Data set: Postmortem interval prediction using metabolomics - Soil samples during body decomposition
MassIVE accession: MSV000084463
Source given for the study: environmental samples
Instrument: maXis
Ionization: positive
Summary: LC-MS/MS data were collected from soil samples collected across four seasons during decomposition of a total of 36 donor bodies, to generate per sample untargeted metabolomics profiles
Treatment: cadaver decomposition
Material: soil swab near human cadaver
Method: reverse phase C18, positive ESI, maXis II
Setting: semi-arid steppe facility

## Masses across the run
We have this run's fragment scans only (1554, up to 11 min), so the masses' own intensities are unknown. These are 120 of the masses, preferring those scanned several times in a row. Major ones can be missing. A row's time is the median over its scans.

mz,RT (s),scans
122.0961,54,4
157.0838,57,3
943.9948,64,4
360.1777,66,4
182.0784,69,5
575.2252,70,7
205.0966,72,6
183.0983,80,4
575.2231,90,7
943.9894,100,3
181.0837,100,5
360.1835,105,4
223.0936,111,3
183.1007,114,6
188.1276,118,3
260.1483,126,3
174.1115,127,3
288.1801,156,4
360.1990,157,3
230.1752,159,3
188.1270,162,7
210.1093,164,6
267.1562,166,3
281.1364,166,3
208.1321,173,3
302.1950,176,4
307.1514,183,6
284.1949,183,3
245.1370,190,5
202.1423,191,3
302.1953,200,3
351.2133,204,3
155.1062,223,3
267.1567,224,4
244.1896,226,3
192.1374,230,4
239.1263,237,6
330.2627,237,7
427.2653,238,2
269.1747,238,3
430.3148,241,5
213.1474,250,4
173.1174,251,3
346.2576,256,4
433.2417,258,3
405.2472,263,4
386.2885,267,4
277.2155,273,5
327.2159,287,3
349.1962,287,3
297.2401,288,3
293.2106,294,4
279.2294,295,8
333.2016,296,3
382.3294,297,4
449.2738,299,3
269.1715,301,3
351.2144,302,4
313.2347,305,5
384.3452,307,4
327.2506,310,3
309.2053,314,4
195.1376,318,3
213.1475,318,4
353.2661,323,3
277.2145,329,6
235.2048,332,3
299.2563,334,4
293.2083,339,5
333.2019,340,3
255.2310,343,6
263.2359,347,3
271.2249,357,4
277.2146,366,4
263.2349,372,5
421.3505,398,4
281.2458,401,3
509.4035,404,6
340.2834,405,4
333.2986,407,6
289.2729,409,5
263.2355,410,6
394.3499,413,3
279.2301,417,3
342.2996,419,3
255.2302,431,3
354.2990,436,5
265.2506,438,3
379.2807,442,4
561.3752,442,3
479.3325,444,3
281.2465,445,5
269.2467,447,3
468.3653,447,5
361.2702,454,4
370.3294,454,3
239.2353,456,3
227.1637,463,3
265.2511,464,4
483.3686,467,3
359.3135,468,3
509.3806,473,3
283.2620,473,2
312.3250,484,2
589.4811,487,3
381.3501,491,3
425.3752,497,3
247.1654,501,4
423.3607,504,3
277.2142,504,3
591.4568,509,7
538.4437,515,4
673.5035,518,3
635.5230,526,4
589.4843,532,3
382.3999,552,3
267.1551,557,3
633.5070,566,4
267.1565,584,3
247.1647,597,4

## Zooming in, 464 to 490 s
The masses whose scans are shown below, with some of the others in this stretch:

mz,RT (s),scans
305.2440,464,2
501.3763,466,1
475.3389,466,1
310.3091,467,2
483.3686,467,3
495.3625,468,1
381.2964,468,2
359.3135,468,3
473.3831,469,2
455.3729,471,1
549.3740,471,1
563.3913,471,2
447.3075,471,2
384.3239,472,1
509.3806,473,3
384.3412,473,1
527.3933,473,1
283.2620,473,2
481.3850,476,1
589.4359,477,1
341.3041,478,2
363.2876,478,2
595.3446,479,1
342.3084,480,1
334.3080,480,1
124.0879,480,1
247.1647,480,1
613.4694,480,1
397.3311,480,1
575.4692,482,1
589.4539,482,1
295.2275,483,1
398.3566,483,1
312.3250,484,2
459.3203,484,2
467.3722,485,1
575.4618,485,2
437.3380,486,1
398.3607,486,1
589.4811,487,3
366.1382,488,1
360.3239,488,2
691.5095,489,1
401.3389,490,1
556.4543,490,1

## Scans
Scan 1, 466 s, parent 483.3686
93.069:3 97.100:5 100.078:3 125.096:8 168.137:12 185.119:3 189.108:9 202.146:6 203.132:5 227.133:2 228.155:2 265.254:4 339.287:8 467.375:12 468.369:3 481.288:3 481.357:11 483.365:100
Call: Best ion formula, uncertain: C28H51O6+. This ion alone may not settle the call.

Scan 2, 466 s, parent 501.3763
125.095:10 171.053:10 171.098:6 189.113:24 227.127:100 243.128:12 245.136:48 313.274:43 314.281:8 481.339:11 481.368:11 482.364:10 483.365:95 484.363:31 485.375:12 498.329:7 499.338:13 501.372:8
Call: Best ion formula, uncertain: C28H53O7+.
Peaks:
  483.365 = C28H51O6+
  313.274 = C19H37O3+
  245.136 = C12H21O5+
  227.127 = C12H19O4+
  189.113 = C9H17O4+
  125.095 = C8H13O+

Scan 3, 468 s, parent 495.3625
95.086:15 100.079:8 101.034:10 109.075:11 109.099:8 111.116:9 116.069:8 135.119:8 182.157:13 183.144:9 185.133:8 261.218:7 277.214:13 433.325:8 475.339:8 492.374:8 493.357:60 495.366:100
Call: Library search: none. Formula: undetermined. Fragments with one fitting formula: 116.069 C5H10NO2+, 111.116 C8H15+, 95.086 C7H11+.

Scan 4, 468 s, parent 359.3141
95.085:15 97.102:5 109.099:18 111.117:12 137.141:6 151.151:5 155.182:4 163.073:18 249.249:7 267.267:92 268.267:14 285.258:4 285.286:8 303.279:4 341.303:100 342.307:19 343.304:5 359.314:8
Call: Best ion formula, uncertain: C21H43O4+. A better scan would help confirm this.
Peaks:
  359.314 = precursor
  341.303 = C21H41O3+
  267.267 = C18H35O+
  111.117 = C8H15+
  97.102 = C7H13+
  95.085 = C7H11+

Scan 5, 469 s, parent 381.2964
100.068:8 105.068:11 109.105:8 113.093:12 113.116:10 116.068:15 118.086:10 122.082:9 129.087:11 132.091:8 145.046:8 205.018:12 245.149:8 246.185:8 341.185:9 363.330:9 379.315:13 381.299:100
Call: Ion formula C21H42NaO4+; adduct and structure open. This ion alone may not settle the call.

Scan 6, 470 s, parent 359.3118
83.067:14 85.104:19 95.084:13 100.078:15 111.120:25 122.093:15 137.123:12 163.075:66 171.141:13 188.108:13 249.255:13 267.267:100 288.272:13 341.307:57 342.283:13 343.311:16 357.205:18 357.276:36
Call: Best ion formula, uncertain: C21H43O4+. A better scan would help confirm this.

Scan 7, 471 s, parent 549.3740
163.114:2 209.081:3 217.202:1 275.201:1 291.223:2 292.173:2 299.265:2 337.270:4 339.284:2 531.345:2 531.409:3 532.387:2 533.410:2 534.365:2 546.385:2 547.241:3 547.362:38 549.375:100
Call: Ion formula C30H54NaO7+; adduct and structure open. This ion alone may not settle the call.

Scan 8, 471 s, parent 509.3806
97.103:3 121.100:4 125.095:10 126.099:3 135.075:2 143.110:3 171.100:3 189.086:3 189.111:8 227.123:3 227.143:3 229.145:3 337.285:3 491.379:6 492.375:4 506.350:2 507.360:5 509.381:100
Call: Best ion formula, uncertain: C30H53O6+.

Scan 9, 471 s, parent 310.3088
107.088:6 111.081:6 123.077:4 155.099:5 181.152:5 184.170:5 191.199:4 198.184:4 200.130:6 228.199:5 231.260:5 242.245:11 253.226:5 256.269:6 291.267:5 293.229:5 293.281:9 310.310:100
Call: Best ion formula, uncertain: C20H40NO+. A better scan would help confirm this.

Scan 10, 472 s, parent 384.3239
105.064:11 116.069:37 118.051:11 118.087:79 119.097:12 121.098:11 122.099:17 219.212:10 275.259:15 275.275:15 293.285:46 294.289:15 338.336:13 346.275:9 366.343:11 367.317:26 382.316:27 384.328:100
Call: Best ion formula, uncertain: C26H42NO+. A better scan would help confirm this. Some main peaks are unassigned, so the spectrum may be mixed.

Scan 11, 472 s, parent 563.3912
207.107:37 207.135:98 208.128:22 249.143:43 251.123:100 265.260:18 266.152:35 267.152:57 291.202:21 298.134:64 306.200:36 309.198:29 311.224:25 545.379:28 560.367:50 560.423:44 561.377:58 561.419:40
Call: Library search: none. Formula: undetermined. Neutral losses: H2O to 545.379.

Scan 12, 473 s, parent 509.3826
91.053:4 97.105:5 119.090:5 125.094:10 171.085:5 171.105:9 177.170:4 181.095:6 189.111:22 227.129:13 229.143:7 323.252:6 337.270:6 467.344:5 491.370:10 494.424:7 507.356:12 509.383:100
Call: Best ion formula, uncertain: C30H53O6+. A better scan would help confirm this.

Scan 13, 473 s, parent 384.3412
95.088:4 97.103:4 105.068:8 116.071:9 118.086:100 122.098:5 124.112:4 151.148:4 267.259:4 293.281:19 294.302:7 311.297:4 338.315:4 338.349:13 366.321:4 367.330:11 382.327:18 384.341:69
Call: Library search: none. Formula: undetermined. Neutral losses: C3H9NO2 to 293.281. Fragments with one fitting formula: 118.086 C5H12NO2+, 116.071 C5H10NO2+.

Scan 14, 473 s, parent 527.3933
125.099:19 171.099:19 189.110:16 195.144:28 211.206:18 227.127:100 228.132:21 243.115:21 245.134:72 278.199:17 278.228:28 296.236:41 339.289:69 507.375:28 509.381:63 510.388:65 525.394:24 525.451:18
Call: Best ion formula, uncertain: C30H55O7+.
Peaks:
  509.381 = C30H53O6+
  339.289 = C21H39O3+
  245.134 = C19H17+
  227.127 = C12H19O4+
  211.206 = C14H27O+

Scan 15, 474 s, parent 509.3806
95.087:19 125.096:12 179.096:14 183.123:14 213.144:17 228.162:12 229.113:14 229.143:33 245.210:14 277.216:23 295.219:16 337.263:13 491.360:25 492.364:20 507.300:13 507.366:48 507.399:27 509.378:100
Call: Best ion formula, uncertain: C30H53O6+. A better scan would help confirm this.

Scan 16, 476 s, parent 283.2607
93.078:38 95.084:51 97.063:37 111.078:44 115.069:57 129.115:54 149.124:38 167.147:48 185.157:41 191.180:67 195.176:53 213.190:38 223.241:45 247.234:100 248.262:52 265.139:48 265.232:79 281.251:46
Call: Best ion formula, uncertain: C18H35O2+. A better scan would help confirm this. Some main peaks are unassigned, so the spectrum may be mixed.

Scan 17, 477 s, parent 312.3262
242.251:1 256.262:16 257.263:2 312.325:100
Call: Ion formula C20H42NO+; adduct and structure open.
Chance of each structure for C20H41NO [M+H]+:
  N-tert-butylhexadecanamide, CCCCCCCCCCCCCCCC(=O)NC(C)(C)C: 0.28
  Palmitamide, N-isobutyl-, CCCCCCCCCCCCCCCC(=O)NCC(C)C: 0.04
  N-butylhexadecanamide, CCCCCCCCCCCCCCCC(=O)NCCCC: 0.03
  something else: 0.65
Peaks:
  312.325 = precursor
  256.262 = C16H34NO+

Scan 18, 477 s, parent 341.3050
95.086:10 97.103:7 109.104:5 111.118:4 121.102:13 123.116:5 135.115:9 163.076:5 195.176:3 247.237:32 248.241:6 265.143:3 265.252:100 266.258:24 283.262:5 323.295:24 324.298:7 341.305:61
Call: C21H41O3+; most likely C21H40O3 as [M+H]+. No structure assigned.
Peaks:
  341.305 = precursor
  323.295 = C21H39O2+
  283.262 = C18H35O2+
  265.252 = C18H33O+
  135.115 = C10H15+
  123.116 = C9H15+
  121.102 = C9H13+
  111.118 = C8H15+
  95.086 = C7H11+

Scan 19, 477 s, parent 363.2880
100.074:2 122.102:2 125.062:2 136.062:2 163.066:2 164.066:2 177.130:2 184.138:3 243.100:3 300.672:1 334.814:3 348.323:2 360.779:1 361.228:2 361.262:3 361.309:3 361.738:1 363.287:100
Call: Comes out with scan 18, and together they fit one molecule, C21H40O3, as [M+H]+ there and [M+Na]+ here. So this ion is probably C21H40NaO3+.

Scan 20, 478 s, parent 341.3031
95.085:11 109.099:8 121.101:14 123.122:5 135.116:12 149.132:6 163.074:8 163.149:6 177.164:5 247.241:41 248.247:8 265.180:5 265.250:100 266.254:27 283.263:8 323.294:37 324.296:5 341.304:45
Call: Ion formula C21H41O3+; adduct and structure open.
Peaks:
  341.304 = precursor
  323.294 = C21H39O2+
  283.263 = C18H35O2+
  265.250 = C18H33O+
  247.241 = C18H31+
  177.164 = C13H21+
  163.149 = C12H19+
  149.132 = C11H17+
  135.116 = C10H15+
  121.101 = C9H13+
  109.099 = C8H13+
  95.085 = C7H11+

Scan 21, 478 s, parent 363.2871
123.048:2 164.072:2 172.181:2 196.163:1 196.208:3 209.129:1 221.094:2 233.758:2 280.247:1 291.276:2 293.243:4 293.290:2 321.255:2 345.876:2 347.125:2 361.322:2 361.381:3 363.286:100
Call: Comes out with scan 18, and the two masses fit one molecule, C21H40O3, as [M+H]+ there and [M+Na]+ here. That would make the ion C21H40NaO3+.

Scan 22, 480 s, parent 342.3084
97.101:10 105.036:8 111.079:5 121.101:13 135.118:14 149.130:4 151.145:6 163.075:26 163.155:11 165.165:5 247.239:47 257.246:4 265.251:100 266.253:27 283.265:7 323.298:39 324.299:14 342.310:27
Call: C21H41O3+; most likely C21H40O3 as [M+H]+. No structure assigned. Likely class: Fatty Acyls. The selected precursor is its M+1 isotope peak.

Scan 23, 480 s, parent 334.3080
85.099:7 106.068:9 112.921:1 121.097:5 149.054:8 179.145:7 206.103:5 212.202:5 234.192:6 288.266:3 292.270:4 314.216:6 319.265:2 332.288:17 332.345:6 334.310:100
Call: Ion formula C20H41NNaO+; adduct and structure open. This ion alone may not settle the call.

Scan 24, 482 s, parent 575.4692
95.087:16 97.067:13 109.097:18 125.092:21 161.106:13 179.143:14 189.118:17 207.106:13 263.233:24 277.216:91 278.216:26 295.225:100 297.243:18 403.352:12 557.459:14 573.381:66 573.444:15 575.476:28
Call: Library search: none. Formula: undetermined. Neutral losses: H2O to 557.459. Fragments with one fitting formula: 97.067 C6H9O+, 95.087 C7H11+.

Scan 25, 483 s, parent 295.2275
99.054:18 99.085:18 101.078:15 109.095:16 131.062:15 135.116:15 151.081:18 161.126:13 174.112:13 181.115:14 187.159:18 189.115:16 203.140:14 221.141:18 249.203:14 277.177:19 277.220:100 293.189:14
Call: Best ion formula, uncertain: C18H31O3+. A better scan would help confirm this. Some main peaks are unassigned, so the spectrum may be mixed.

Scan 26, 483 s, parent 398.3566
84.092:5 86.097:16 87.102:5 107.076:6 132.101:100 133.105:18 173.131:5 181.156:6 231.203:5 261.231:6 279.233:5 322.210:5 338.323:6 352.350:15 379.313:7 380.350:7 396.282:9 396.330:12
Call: C24H48NO3+; most likely C24H47NO3 as [M+H]+. No structure assigned. A better scan would help confirm this.
Peaks:
  380.350 = C24H46NO2+
  173.131 = C13H17+
  132.101 = C6H14NO2+
  86.097 = C5H12N+

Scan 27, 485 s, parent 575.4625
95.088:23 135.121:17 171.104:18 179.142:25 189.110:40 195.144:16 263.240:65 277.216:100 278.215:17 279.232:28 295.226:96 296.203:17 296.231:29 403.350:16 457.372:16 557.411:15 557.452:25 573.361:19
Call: Best ion formula, uncertain: C36H63O5+.
Peaks:
  557.452 = C36H61O4+
  457.372 = C30H49O3+
  295.226 = C18H31O3+
  279.232 = C18H31O2+
  277.216 = C18H29O2+
  263.240 = C18H31O+
  179.142 = C12H19O+
  171.104 = C9H15O3+

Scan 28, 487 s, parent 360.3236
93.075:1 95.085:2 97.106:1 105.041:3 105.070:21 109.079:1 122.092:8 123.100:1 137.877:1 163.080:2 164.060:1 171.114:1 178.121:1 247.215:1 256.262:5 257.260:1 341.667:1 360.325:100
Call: Tentatively C16 0 N-Acyl 2-phenylethylamine, CCCCCCCCCCCCCCCC(=O)NCCc1ccccc1 or a related isomer (C24H41NO, [M+H]+). Likely class: Fatty Acyls.
Chance of each structure for C24H41NO [M+H]+:
  C16 0 N-Acyl 2-phenylethylamine, CCCCCCCCCCCCCCCC(=O)NCCc1ccccc1: 0.43
  N-[(4-methylphenyl)methyl]hexadecanamide, CCCCCCCCCCCCCCCC(=O)NCc1ccc(C)cc1: 0.04
  something else: 0.53
Peaks:
  360.325 = precursor
  256.262 = C16H34NO+
  178.121 = C11H16NO+
  105.070 = C8H9+
  95.085 = C7H11+

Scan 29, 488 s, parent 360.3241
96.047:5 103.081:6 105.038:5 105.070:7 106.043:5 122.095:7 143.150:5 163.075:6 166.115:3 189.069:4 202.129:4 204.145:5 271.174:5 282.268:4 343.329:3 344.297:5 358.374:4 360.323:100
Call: Ion formula C24H42NO+; adduct and structure open. A better scan would help confirm this.

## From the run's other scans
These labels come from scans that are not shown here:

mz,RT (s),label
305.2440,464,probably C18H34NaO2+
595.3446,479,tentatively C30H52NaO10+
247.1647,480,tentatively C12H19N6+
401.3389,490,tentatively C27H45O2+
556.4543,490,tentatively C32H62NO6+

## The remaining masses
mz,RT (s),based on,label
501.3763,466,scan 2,tentatively C28H53O7+
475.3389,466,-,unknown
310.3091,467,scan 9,tentatively C20H40NO+
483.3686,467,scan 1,tentatively C28H51O6+
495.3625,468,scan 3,unknown
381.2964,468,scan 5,probably C21H42NaO4+
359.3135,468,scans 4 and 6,tentatively C21H43O4+
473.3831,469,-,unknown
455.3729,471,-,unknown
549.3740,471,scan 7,probably C30H54NaO7+
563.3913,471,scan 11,unknown
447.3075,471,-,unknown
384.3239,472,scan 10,tentatively C26H42NO+ (the spectrum may be mixed)
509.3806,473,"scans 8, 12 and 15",tentatively C30H53O6+
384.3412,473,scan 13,unknown
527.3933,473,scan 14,tentatively C30H55O7+
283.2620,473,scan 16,tentatively C18H35O2+ (the spectrum may be mixed)
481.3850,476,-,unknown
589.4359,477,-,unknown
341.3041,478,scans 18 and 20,probably C21H40O3 [M+H]+
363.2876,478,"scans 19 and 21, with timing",probably [M+Na]+ of the molecule that gives 341.3041 (C21H40O3)
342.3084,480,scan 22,perhaps an isotope peak of C21H41O3+
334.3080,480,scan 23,probably C20H41NNaO+
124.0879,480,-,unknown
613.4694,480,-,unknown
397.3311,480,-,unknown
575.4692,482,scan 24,unknown
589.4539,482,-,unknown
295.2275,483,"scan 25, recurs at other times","tentatively C18H31O3+ (the spectrum may be mixed) (perhaps background, or a peak's tail)"
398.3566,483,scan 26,probably C24H47NO3 [M+H]+
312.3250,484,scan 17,C20H42NO+
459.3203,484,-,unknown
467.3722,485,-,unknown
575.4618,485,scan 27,tentatively C36H63O5+
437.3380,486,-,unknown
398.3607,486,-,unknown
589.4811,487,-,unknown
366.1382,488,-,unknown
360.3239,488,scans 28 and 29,"tentatively C16 0 N-Acyl 2-phenylethylamine or an isomer, C24H41NO [M+H]+"
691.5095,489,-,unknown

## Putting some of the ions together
- At 478 s, 2 masses probably come from one molecule, C21H40O3: 341.3041 [M+H]+ and 363.2876 [M+Na]+.